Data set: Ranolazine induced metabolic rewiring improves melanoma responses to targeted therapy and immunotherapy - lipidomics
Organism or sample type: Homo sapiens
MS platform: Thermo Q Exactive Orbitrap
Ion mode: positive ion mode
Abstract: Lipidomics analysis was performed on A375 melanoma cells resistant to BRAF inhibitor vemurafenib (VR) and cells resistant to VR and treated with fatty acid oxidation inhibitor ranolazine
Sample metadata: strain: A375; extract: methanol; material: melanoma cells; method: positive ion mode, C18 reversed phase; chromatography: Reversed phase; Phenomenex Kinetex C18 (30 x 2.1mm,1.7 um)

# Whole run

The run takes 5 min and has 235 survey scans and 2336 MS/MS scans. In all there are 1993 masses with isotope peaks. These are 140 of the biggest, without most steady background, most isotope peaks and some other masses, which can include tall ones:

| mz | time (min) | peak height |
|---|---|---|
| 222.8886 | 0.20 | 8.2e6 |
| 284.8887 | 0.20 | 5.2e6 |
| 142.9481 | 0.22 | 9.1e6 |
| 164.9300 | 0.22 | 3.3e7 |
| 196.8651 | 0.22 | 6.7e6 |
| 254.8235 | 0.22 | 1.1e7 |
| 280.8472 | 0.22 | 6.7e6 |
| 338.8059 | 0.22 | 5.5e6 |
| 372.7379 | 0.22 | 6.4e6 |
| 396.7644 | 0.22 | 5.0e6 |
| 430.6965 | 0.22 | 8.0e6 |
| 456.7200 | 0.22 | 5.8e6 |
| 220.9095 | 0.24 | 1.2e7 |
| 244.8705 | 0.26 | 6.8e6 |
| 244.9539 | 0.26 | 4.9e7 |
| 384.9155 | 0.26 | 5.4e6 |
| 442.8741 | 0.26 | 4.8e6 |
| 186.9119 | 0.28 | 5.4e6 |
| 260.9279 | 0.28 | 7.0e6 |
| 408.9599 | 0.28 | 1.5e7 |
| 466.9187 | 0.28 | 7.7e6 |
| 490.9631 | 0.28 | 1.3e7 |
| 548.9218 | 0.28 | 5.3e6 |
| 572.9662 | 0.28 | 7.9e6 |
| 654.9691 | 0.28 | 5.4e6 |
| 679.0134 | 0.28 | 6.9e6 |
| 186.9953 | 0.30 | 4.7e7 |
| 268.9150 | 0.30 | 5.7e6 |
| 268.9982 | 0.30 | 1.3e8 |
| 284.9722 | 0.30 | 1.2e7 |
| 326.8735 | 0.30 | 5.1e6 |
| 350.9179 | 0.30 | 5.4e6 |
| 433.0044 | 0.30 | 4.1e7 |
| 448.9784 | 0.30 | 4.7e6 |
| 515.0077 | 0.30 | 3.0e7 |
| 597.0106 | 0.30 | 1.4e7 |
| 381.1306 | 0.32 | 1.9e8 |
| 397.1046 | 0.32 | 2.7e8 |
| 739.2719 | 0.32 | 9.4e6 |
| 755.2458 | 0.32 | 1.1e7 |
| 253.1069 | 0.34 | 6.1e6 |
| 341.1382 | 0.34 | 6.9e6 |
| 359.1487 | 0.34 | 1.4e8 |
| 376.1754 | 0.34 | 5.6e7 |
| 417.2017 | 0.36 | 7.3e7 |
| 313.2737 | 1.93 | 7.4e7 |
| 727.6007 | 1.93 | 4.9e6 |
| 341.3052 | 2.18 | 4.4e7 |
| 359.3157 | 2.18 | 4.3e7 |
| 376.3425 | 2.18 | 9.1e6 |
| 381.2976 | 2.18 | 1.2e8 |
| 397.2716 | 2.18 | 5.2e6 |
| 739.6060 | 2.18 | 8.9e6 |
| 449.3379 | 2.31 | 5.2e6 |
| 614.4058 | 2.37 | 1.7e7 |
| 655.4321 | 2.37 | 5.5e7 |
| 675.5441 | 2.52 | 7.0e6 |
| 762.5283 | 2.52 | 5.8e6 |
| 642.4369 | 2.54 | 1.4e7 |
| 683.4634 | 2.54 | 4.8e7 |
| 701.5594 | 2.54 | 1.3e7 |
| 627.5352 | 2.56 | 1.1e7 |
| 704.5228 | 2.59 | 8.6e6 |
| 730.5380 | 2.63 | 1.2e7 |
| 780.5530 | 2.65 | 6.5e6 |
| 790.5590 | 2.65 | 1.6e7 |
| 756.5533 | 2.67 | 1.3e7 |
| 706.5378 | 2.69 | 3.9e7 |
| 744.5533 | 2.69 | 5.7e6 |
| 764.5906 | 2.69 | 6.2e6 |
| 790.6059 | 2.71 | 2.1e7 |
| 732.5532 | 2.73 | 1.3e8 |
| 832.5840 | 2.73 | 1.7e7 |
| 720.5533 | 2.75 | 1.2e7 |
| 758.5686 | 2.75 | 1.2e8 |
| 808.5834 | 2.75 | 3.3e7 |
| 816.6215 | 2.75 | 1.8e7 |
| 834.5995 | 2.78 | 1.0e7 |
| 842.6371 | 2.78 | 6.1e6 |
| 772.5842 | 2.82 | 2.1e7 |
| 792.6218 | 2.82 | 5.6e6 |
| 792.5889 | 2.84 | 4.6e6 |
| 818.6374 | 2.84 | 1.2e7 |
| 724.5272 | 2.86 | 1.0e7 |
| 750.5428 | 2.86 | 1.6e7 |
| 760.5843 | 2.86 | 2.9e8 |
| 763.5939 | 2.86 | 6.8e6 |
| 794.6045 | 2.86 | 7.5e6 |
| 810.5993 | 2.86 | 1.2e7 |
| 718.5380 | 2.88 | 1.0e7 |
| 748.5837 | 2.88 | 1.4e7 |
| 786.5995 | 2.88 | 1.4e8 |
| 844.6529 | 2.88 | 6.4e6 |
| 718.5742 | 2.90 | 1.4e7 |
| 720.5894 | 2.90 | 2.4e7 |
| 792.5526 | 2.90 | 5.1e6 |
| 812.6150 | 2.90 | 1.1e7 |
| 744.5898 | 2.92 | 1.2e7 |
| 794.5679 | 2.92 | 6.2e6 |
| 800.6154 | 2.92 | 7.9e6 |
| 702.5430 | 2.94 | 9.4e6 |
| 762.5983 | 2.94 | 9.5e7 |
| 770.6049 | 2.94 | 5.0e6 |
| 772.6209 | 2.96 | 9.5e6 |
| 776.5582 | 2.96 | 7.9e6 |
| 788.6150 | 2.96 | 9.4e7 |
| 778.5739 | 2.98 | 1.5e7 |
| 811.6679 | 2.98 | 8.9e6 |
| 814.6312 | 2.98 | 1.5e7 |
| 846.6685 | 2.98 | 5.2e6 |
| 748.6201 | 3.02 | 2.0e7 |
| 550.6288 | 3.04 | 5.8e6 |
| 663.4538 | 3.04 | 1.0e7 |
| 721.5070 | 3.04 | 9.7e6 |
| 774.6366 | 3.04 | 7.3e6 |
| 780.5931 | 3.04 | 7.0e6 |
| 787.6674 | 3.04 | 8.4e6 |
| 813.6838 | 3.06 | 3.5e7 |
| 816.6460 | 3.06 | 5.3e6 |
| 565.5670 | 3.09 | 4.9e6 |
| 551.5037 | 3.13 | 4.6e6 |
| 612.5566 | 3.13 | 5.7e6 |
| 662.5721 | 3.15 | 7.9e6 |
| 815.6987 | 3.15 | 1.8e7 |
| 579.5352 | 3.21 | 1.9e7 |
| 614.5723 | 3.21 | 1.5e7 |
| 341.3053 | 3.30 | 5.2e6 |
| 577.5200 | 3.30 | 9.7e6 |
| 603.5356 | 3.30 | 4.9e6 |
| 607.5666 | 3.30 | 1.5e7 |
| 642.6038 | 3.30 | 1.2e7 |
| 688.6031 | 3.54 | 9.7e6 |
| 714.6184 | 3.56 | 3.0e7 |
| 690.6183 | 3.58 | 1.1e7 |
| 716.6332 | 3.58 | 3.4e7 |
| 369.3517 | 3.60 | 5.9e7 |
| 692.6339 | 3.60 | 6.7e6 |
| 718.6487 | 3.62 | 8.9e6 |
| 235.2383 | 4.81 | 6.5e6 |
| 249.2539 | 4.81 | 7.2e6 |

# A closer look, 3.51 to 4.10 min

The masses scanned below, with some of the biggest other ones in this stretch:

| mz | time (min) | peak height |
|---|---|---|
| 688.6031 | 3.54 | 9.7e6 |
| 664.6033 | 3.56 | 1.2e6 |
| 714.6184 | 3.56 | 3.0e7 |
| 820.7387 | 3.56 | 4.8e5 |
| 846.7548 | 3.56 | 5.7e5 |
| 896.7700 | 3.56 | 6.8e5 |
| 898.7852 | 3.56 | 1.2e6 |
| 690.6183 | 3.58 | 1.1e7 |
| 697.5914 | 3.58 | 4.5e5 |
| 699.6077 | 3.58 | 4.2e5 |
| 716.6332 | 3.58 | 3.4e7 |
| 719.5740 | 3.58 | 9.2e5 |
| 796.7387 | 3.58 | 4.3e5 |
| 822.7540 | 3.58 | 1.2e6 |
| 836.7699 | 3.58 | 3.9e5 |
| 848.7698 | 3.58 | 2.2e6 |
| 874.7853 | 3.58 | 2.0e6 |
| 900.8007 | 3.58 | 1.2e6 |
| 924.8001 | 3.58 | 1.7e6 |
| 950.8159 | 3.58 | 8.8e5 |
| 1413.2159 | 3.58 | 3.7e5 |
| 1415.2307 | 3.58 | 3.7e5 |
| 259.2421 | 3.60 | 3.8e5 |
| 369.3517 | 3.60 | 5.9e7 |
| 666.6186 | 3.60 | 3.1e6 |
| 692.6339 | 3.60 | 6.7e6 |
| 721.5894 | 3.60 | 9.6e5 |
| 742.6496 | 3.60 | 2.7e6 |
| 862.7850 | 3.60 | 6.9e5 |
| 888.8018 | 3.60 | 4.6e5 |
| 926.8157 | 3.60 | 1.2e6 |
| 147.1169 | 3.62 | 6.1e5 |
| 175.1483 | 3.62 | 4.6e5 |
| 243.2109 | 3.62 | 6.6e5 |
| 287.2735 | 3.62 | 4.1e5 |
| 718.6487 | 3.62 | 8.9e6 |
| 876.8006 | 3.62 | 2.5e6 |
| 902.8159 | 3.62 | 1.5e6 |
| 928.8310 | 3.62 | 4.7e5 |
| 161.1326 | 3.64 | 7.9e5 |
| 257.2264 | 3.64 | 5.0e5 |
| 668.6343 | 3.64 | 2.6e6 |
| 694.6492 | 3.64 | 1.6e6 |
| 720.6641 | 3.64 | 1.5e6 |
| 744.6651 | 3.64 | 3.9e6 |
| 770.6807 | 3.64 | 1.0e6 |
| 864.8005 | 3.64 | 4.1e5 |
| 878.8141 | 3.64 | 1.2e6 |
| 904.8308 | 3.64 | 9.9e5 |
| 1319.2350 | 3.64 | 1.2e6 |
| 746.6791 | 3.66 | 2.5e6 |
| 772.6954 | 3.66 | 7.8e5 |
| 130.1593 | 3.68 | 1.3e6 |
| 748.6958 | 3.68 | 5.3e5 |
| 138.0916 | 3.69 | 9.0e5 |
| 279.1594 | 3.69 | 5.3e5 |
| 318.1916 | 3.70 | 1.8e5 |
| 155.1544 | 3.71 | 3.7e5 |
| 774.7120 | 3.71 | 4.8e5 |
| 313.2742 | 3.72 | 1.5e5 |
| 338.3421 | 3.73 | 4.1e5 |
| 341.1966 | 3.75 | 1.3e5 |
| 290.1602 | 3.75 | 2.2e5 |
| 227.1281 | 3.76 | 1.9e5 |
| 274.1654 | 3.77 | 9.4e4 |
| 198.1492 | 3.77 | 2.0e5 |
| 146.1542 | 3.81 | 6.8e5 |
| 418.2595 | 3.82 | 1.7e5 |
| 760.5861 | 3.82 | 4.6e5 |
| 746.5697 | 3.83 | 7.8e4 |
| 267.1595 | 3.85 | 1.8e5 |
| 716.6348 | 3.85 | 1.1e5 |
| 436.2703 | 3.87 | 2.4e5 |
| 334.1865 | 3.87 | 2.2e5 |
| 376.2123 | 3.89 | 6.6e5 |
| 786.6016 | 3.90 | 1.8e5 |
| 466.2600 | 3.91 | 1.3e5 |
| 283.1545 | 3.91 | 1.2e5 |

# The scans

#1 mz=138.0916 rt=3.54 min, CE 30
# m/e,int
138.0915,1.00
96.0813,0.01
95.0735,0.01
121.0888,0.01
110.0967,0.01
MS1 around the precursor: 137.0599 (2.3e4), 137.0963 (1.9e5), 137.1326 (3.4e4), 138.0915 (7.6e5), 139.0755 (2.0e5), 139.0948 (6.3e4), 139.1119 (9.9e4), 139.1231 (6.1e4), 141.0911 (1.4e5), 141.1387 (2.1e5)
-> The ion is C8H12NO+. (p = 1.00).
Fragment ions: 138.0915 = precursor; 121.0888 = C8H11N+•; 110.0967 = C7H12N+; 96.0813 = C6H10N+

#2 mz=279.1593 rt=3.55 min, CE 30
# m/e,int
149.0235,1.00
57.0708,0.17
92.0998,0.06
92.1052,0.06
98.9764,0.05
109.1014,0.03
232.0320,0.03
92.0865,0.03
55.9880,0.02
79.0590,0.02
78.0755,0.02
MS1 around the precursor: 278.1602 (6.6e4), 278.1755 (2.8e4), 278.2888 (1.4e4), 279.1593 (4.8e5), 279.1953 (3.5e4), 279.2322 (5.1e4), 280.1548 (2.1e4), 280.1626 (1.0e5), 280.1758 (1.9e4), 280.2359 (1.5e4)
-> [M+H]+ of C16H22O4; best candidate, uncertain: MEHP, CCCCC(CC)COC(=O)c1ccccc1C(=O)O. (p = 0.53). Likely class: Benzene and substituted derivatives.
Possible structures for C16H22O4 [M+H]+ (probability): 0.53 MEHP, CCCCC(CC)COC(=O)c1ccccc1C(=O)O; 0.08 Dibutyl phthalate, CCCCOC(=O)c1ccccc1C(=O)OCCCC; 0.06 Octyl hydrogen phthalate, CCCCCCCCOC(=O)c1ccccc1C(=O)O; 0.04 Diisobutyl phthalate, CC(C)COC(=O)c1ccccc1C(=O)OCC(C)C; 0.29 not listed
Fragment ions: 149.0235 = C8H5O3+; 57.0708 = C4H9+

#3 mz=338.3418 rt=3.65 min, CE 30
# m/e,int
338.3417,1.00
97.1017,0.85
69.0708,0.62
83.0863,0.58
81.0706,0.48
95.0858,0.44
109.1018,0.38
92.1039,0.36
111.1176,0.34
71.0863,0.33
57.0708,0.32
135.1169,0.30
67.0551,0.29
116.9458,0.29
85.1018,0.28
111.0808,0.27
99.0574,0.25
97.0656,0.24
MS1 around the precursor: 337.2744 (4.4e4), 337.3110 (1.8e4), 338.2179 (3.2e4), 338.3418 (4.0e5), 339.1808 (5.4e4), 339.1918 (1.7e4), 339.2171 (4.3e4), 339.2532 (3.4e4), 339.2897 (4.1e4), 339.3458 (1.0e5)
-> The ion is C22H44NO+. (p = 1.00).
Fragment ions: 338.3417 = precursor; 135.1169 = C10H15+; 111.1176 = C8H15+; 111.0808 = C7H11O+; 109.1018 = C8H13+; 97.1017 = C7H13+; 97.0656 = C6H9O+; 95.0858 = C7H11+; 85.1018 = C6H13+; 83.0863 = C6H11+; 81.0706 = C6H9+; 71.0863 = C5H11+; 69.0708 = C5H9+; 67.0551 = C5H7+; 57.0708 = C4H9+

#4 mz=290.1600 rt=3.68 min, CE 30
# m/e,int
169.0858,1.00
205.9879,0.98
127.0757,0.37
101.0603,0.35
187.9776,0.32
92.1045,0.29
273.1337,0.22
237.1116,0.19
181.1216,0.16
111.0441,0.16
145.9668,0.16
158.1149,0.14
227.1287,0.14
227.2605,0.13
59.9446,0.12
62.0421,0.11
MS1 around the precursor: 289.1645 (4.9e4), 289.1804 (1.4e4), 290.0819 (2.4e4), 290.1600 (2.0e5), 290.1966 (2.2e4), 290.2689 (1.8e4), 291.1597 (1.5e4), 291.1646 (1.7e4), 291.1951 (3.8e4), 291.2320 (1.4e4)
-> Tentative composition C13H24NO6+. The call may need more than this one scan.

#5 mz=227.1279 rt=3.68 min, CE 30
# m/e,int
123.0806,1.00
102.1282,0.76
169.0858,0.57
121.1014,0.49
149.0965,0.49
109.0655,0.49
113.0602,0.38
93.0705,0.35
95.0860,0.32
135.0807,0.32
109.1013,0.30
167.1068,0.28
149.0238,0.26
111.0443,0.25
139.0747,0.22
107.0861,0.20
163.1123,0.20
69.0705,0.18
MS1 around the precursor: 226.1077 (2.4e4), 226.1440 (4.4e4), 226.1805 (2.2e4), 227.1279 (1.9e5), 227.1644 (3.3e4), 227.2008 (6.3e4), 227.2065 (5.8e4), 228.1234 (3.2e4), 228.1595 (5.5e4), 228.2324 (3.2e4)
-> C12H19O4+; most likely C12H18O4 as [M+H]+. No structure assigned. (p = 0.95).
Fragment ions: 167.1068 = C10H15O2+; 163.1123 = C11H15O+; 149.0965 = C10H13O+; 135.0807 = C9H11O+; 123.0806 = C8H11O+; 121.1014 = C9H13+; 113.0602 = C6H9O2+; 111.0443 = C6H7O2+; 109.1013 = C8H13+; 109.0655 = C7H9O+; 107.0861 = C8H11+; 95.0860 = C7H11+; 93.0705 = C7H9+; 69.0705 = C5H9+

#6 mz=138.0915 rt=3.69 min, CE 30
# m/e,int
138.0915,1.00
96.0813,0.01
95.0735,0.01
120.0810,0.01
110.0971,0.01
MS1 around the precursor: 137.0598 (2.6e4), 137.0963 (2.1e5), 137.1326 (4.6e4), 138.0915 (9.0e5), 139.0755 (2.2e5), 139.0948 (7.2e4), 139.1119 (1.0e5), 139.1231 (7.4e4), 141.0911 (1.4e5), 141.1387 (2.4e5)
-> C8H12NO+; most likely C8H11NO as [M+H]+. No structure assigned. (p = 0.79).
Fragment ions: 138.0915 = precursor; 120.0810 = C8H10N+; 110.0971 = C7H12N+; 96.0813 = C6H10N+

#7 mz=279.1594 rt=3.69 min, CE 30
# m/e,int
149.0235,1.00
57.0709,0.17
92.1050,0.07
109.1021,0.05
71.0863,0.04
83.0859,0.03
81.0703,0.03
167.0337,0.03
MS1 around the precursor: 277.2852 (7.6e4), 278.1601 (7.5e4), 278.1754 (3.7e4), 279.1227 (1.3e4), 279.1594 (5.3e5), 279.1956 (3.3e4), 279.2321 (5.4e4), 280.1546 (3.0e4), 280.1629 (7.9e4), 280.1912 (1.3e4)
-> [M+H]+ of C16H22O4; a weak lead is Dibutyl phthalate, CCCCOC(=O)c1ccccc1C(=O)OCCCC or something close to it. (p = 0.50). Likely class: Benzene and substituted derivatives.
Fragment ions: 149.0235 = C8H5O3+; 109.1021 = C8H13+; 57.0709 = C4H9+

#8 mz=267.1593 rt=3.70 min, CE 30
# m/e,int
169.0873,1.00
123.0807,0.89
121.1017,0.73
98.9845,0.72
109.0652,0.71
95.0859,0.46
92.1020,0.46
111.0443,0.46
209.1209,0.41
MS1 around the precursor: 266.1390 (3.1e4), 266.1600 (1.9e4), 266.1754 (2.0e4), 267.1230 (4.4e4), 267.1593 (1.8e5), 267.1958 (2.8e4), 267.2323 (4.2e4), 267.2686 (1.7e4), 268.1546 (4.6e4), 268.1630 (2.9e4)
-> The ion is C15H23O4+. (p = 1.00).
Fragment ions: 169.0873 = C9H13O3+; 123.0807 = C8H11O+; 121.1017 = C9H13+; 111.0443 = C6H7O2+; 109.0652 = C7H9O+; 95.0859 = C7H11+

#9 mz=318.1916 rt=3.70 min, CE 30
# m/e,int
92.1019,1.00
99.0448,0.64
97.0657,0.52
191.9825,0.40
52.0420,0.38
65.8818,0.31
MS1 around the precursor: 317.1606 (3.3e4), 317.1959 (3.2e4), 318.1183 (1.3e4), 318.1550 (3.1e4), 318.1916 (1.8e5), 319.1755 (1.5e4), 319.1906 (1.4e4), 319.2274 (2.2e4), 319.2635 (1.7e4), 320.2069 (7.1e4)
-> Tentative composition C15H28NO6+. This scan alone may not settle the call. Much of the strong signal is not assigned to this ion.

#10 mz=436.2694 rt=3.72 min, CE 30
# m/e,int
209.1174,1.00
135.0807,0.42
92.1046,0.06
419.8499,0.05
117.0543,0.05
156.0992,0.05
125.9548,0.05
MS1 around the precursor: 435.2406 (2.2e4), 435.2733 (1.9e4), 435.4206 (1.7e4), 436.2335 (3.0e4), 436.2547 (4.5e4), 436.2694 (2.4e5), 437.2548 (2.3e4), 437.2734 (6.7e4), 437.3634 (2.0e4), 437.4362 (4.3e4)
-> The ion is C24H38NO6+.

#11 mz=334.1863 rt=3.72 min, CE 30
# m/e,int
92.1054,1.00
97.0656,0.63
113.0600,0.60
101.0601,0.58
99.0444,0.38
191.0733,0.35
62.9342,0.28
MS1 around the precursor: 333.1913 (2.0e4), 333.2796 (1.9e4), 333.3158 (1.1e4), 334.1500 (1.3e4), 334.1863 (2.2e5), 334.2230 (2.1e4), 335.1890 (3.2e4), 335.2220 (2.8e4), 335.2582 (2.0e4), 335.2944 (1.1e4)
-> Tentative composition C15H28NO7+. (p = 0.77).
Fragment ions: 113.0600 = C6H9O2+; 101.0601 = C5H9O2+; 99.0444 = C5H7O2+; 97.0656 = C6H9O+

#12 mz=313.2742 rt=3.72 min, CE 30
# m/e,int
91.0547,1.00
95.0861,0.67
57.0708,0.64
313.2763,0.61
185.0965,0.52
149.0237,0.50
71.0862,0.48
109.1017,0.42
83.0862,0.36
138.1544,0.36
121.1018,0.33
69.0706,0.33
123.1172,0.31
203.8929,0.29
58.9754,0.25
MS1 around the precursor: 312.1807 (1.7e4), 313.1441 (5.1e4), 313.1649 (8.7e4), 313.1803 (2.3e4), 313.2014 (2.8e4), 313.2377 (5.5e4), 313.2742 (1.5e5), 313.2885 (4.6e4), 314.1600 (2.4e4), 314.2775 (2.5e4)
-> Probably MG 16:0, C19H38O4, as [M+H-H2O]+. (p = 0.72) The spectrum may be mixed.
Fragment ions: 313.2763 = precursor; 123.1172 = C9H15+; 121.1018 = C9H13+; 109.1017 = C8H13+; 95.0861 = C7H11+; 91.0547 = C7H7+; 83.0862 = C6H11+; 71.0862 = C5H11+; 69.0706 = C5H9+; 57.0708 = C4H9+

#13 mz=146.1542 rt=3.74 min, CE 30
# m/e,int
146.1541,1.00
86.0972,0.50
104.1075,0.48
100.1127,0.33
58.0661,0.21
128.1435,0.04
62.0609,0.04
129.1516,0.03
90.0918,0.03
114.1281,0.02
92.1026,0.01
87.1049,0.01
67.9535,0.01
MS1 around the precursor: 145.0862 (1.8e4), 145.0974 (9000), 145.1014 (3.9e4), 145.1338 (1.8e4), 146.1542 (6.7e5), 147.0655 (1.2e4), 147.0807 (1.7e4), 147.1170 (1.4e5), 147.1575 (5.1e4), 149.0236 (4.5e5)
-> C8H20NO+; most likely C8H19NO as [M+H]+. No structure assigned. (p = 0.90). Likely class: Organonitrogen compounds.
Possible structures for C8H19NO [M+H]+ (probability): 0.31 N-ethyl-N-propylpropan-1-amine oxide, CCC[N+]([O-])(CC)CCC; 0.06 CCCC[N+](C)([O-])CCC (in silico); 0.63 not listed
Fragment ions: 146.1541 = precursor; 128.1435 = C8H18N+; 114.1281 = C7H16N+; 104.1075 = C5H14NO+; 100.1127 = C6H14N+; 90.0918 = C4H12NO+; 86.0972 = C5H12N+; 62.0609 = C2H8NO+; 58.0661 = C3H8N+

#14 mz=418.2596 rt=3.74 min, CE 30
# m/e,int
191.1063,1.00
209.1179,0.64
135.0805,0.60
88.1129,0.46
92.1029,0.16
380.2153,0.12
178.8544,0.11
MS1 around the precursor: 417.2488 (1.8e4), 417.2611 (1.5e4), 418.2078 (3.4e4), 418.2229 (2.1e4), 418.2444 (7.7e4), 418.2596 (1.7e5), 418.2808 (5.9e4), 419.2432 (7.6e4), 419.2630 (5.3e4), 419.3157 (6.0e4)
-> The ion is C24H36NO5+. (p = 1.00) Likely class: Benzene and substituted derivatives. The spectrum may be mixed.
Fragment ions: 209.1179 = C12H17O3+; 135.0805 = C9H11O+

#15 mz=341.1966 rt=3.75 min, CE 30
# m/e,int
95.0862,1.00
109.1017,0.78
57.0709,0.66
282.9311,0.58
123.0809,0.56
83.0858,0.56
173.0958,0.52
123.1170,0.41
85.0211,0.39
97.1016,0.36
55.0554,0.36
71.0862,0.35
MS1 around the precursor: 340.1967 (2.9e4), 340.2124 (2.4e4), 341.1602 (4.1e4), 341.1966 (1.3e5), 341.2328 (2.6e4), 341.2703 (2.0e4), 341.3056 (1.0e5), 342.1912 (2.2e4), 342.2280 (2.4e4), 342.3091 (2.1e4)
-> Tentative composition C18H29O6+. The call may need more than this one scan. (p = 0.52) The spectrum may be mixed.
Fragment ions: 123.1170 = C9H15+; 123.0809 = C8H11O+; 109.1017 = C8H13+; 97.1016 = C7H13+; 95.0862 = C7H11+; 83.0858 = C6H11+; 71.0862 = C5H11+; 57.0709 = C4H9+; 55.0554 = C4H7+

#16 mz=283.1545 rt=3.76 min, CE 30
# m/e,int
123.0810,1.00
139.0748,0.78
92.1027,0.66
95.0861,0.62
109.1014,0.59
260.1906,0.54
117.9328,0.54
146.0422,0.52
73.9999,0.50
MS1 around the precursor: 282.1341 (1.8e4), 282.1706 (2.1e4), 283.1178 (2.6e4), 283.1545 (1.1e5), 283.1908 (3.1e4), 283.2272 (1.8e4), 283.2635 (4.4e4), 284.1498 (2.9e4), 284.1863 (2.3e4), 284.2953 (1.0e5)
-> Tentative composition C15H23O5+. This scan alone may not settle the call. The spectrum may be mixed.

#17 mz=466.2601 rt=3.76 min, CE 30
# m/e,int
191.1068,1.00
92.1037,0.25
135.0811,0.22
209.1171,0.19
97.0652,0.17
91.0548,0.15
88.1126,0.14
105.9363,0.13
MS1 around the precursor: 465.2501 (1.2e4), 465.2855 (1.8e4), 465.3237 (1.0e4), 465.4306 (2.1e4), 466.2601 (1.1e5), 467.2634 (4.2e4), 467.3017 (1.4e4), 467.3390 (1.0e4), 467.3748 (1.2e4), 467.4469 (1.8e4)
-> C28H36NO5+; most likely C28H32O5 as [M+NH4]+. No structure assigned. (p = 0.90). Likely class: Benzene and substituted derivatives.
Possible structures for C28H32O5 [M+NH4]+ (probability): 0.19 CC(C)(c1ccc(OCC(O)COCc2ccccc2)cc1)c1ccc(OCC2CO2)cc1 (in silico); 0.81 not listed
Fragment ions: 191.1068 = C12H15O2+; 135.0811 = C9H11O+; 97.0652 = C6H9O+; 91.0548 = C7H7+

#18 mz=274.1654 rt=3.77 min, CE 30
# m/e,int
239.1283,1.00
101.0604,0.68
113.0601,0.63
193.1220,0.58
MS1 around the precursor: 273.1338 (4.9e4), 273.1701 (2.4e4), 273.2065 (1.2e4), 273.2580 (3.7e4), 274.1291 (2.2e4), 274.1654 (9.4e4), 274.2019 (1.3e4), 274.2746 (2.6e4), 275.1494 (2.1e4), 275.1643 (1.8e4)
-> C13H24NO5+; most likely C13H20O5 as [M+NH4]+. No structure assigned. (p = 0.94).
Fragment ions: 239.1283 = C13H19O4+; 113.0601 = C6H9O2+; 101.0604 = C5H9O2+

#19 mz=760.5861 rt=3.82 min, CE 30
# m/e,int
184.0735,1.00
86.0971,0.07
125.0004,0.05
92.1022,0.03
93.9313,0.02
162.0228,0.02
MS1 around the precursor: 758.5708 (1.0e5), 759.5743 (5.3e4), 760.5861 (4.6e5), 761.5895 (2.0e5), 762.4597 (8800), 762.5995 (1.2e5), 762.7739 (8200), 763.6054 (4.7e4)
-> [M+H]+ of PC 34:1, C42H82NO8P (rule-based lipid annotation).
Fragment ions: 184.0735 = C5H15NO4P+; 125.0004 = C2H6O4P+; 86.0971 = C5H12N+

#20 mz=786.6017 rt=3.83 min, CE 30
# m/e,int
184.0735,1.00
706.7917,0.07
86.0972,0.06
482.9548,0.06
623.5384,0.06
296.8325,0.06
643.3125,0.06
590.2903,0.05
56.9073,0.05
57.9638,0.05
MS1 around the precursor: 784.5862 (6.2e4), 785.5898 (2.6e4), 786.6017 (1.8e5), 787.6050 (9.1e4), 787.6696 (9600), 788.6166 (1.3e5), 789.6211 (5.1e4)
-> [M+H]+ of PC 36:2, C44H84NO8P (rule-based lipid annotation). Only the total of carbons and double bonds is known.
Fragment ions: 184.0735 = C5H15NO4P+; 86.0972 = C5H12N+

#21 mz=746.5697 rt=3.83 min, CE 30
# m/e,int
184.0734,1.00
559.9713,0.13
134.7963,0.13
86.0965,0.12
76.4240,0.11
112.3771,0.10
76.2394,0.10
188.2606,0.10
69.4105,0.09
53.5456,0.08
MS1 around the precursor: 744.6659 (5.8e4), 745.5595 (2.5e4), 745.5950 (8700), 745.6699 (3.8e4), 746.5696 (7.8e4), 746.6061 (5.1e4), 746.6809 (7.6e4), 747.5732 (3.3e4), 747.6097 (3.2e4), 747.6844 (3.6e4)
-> C41H81NO8P+; most likely C41H80NO8P as [M+H]+. No structure assigned. (p = 0.91) Likely class: Glycerophospholipids. The spectrum may be mixed.
Fragment ions: 86.0965 = C5H12N+

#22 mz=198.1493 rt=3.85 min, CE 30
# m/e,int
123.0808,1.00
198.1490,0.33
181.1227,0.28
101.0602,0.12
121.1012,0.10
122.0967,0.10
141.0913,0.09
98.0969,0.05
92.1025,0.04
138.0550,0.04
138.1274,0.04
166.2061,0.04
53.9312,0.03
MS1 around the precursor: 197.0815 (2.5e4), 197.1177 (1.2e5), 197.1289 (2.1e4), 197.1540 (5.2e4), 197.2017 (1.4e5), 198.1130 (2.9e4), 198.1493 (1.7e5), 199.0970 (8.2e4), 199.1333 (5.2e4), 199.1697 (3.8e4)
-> The ion is C11H20NO2+. (p = 1.00).
Fragment ions: 198.1490 = precursor; 181.1227 = C11H17O2+; 141.0913 = C8H13O2+; 123.0808 = C8H11O+; 122.0967 = C8H12N+; 121.1012 = C9H13+; 101.0602 = C5H9O2+; 98.0969 = C6H12N+

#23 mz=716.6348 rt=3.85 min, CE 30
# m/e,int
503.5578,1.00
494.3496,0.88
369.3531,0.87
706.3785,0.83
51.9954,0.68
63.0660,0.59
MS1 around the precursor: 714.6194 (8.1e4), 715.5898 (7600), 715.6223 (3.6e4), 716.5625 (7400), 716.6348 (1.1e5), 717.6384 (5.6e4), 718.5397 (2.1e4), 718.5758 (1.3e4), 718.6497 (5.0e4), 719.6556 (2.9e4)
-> Level 3: CE 22:5 | C49H78O2 | [M+NH4]+.
Fragment ions: 503.5578 = C36H71+; 369.3531 = C27H45+; 51.9954 = C3O+•

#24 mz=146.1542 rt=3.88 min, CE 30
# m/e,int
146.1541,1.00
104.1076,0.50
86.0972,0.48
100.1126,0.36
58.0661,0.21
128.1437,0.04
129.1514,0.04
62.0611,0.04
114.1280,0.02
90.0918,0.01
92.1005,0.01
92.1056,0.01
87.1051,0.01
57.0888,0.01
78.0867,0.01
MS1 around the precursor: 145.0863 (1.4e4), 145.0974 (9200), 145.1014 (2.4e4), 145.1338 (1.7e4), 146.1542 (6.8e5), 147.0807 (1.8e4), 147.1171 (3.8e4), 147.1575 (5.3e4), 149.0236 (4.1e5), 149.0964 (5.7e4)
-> C8H20NO+; most likely C8H19NO as [M+H]+. No structure assigned. (p = 0.90). Likely class: Organonitrogen compounds.
Possible structures for C8H19NO [M+H]+ (probability): 0.31 N-ethyl-N-propylpropan-1-amine oxide, CCC[N+]([O-])(CC)CCC; 0.06 CCCC[N+](C)([O-])CCC (in silico); 0.63 not listed
Fragment ions: 146.1541 = precursor; 128.1437 = C8H18N+; 114.1280 = C7H16N+; 104.1076 = C5H14NO+; 100.1126 = C6H14N+; 86.0972 = C5H12N+; 62.0611 = C2H8NO+; 58.0661 = C3H8N+

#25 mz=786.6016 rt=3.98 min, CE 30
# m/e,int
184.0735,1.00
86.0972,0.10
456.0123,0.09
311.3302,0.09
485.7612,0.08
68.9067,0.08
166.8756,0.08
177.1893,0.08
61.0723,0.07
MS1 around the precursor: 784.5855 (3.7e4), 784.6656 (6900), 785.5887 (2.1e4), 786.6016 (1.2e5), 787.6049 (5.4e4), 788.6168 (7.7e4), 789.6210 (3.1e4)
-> PC 36:2, C44H84NO8P, [M+H]+; phosphatidylcholine by its class-specific fragments. Sum composition; the individual chains are not resolved.
Fragment ions: 184.0735 = C5H15NO4P+; 86.0972 = C5H12N+

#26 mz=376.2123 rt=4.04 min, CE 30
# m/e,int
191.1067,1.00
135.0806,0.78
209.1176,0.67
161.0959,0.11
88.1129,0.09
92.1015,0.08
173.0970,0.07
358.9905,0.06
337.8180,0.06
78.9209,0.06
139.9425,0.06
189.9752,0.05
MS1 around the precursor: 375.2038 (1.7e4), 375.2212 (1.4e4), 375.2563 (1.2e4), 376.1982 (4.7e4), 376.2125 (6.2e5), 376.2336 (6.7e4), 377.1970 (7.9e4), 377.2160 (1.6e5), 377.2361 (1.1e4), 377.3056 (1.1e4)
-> The ion is C21H30NO5+. This ion alone may not settle the call. (p = 0.98).
Fragment ions: 209.1176 = C12H17O3+; 173.0970 = C12H13O+; 135.0806 = C9H11O+; 88.1129 = C5H14N+

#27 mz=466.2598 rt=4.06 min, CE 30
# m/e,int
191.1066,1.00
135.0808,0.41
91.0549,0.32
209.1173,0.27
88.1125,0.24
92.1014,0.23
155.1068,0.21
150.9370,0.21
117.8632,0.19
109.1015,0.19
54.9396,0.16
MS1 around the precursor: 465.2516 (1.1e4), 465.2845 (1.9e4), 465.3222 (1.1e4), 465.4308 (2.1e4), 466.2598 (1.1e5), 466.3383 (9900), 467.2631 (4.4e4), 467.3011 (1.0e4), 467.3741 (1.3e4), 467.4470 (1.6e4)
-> Tentative composition C28H36NO5+. This scan alone may not settle the call.

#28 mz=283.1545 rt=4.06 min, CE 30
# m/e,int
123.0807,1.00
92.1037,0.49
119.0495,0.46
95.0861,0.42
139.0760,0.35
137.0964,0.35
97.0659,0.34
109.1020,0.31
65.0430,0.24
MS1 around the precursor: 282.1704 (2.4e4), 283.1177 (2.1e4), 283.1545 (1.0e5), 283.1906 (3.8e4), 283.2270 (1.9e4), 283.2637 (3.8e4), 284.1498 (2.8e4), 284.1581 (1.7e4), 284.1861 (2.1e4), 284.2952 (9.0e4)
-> Tentative composition C15H23O5+. (p = 0.71) The spectrum may be mixed.
Fragment ions: 139.0760 = C8H11O2+; 137.0964 = C9H13O+; 123.0807 = C8H11O+; 119.0495 = C8H7O+; 109.1020 = C8H13+; 97.0659 = C6H9O+; 95.0861 = C7H11+

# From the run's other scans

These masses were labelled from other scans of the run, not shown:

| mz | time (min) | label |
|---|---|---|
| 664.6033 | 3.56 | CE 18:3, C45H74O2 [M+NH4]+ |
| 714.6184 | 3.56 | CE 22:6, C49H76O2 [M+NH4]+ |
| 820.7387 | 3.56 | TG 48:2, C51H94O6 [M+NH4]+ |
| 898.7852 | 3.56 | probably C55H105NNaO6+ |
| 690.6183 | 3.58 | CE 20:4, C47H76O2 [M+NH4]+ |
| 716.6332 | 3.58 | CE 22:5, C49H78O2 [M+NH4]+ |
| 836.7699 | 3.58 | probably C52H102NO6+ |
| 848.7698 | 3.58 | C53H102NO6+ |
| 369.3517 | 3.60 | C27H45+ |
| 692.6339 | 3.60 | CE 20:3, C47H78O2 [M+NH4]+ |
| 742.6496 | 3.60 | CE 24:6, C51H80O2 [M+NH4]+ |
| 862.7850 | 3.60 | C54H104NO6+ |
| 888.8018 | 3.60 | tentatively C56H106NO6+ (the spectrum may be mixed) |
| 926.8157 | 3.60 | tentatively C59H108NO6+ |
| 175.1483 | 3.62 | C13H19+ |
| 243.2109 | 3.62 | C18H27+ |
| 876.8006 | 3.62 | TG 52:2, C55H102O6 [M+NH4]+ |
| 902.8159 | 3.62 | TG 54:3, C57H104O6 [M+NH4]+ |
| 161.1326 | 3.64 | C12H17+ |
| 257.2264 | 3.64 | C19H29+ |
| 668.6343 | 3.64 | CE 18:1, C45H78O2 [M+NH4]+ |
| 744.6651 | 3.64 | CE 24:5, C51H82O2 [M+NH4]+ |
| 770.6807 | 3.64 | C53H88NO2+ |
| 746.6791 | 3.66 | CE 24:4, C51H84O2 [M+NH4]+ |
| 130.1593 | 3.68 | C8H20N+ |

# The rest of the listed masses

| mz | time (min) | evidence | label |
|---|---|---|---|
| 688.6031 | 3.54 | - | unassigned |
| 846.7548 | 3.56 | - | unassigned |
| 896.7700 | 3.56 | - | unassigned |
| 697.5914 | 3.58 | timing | probably [M+H]+ of the molecule that gives 714.6184 (CE 22:6) |
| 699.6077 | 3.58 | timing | probably [M+H]+ of the molecule that gives 716.6332 (CE 22:5) |
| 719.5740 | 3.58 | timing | probably [M+Na]+ of the molecule that gives 714.6184 (CE 22:6) |
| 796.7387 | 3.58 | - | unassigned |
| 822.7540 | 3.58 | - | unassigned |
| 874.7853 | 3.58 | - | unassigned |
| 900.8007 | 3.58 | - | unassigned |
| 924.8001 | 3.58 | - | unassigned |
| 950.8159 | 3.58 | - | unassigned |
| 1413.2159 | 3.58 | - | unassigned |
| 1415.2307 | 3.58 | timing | probably [2M+NH4]+ of the molecule that gives 716.6332 (CE 22:5) |
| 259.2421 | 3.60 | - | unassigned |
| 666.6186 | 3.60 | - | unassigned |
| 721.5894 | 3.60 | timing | probably [M+Na]+ of the molecule that gives 716.6332 (CE 22:5) |
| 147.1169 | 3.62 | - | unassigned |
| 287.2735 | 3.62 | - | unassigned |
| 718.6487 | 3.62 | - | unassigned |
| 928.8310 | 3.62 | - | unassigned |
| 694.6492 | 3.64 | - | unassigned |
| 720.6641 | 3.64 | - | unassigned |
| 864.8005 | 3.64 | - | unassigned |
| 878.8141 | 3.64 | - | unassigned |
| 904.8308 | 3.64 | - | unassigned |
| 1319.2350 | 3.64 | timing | probably [2M+NH4]+ of the molecule that gives 668.6343 (CE 18:1) |
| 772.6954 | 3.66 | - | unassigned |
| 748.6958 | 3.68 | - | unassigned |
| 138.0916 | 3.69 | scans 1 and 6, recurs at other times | probably C8H11NO [M+H]+ (perhaps background, or a peak's tail) |
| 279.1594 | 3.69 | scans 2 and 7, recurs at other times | tentatively MEHP, C16H22O4 [M+H]+, usually a lab contaminant (perhaps background, or a peak's tail) |
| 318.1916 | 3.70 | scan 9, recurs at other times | tentatively C15H28NO6+ (the spectrum may be mixed) (perhaps background, or a peak's tail) |
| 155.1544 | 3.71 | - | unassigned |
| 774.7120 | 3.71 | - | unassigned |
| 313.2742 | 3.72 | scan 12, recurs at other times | likely MG 16:0, C19H38O4 [M+H-H2O]+ (the spectrum may be mixed) (perhaps background, or a peak's tail) |
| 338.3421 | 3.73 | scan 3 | C22H44NO+ |
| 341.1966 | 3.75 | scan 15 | tentatively C18H29O6+ (the spectrum may be mixed) |
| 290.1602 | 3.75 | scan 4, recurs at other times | tentatively C13H24NO6+ (perhaps background, or a peak's tail) |
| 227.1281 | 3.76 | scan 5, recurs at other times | probably C12H18O4 [M+H]+ (perhaps background, or a peak's tail) |
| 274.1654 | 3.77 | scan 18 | probably C13H20O5 [M+NH4]+ |
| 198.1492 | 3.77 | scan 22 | C11H20NO2+ |
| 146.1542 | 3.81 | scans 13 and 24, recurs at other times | probably C8H19NO [M+H]+ (perhaps background, or a peak's tail) |
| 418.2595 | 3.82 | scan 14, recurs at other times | C24H36NO5+ (the spectrum may be mixed) (perhaps background, or a peak's tail) |
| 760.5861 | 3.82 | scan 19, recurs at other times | PC 34:1, C42H82NO8P [M+H]+ (perhaps background, or a peak's tail) |
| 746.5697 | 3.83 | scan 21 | probably C41H80NO8P [M+H]+ (the spectrum may be mixed) |
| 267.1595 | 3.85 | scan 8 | C15H23O4+ |
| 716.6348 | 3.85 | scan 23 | CE 22:5, C49H78O2 [M+NH4]+ |
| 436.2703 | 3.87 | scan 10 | probably C24H38NO6+ |
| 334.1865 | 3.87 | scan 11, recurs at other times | tentatively C15H28NO7+ (perhaps background, or a peak's tail) |
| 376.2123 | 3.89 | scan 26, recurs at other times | probably C21H30NO5+ (perhaps background, or a peak's tail) |
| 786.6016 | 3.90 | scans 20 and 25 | PC 36:2, C44H84NO8P [M+H]+ |
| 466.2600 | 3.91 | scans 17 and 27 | probably C28H32O5 [M+NH4]+ |
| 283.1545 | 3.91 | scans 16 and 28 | tentatively C15H23O5+ (the spectrum may be mixed) |

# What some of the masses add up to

- At 3.56 min, 3 masses probably come from one molecule, CE 22:6 (C49H76O2): 714.6184 [M+NH4]+, 697.5914 [M+H]+ and 719.5740 [M+Na]+.
- At 3.58 min, 4 masses probably come from one molecule, CE 22:5 (C49H78O2): 716.6332 [M+NH4]+, 699.6077 [M+H]+, 721.5894 [M+Na]+ and 1415.2307 [2M+NH4]+.
- At 3.64 min, 2 masses probably come from one molecule, CE 18:1 (C45H78O2): 668.6343 [M+NH4]+ and 1319.2350 [2M+NH4]+.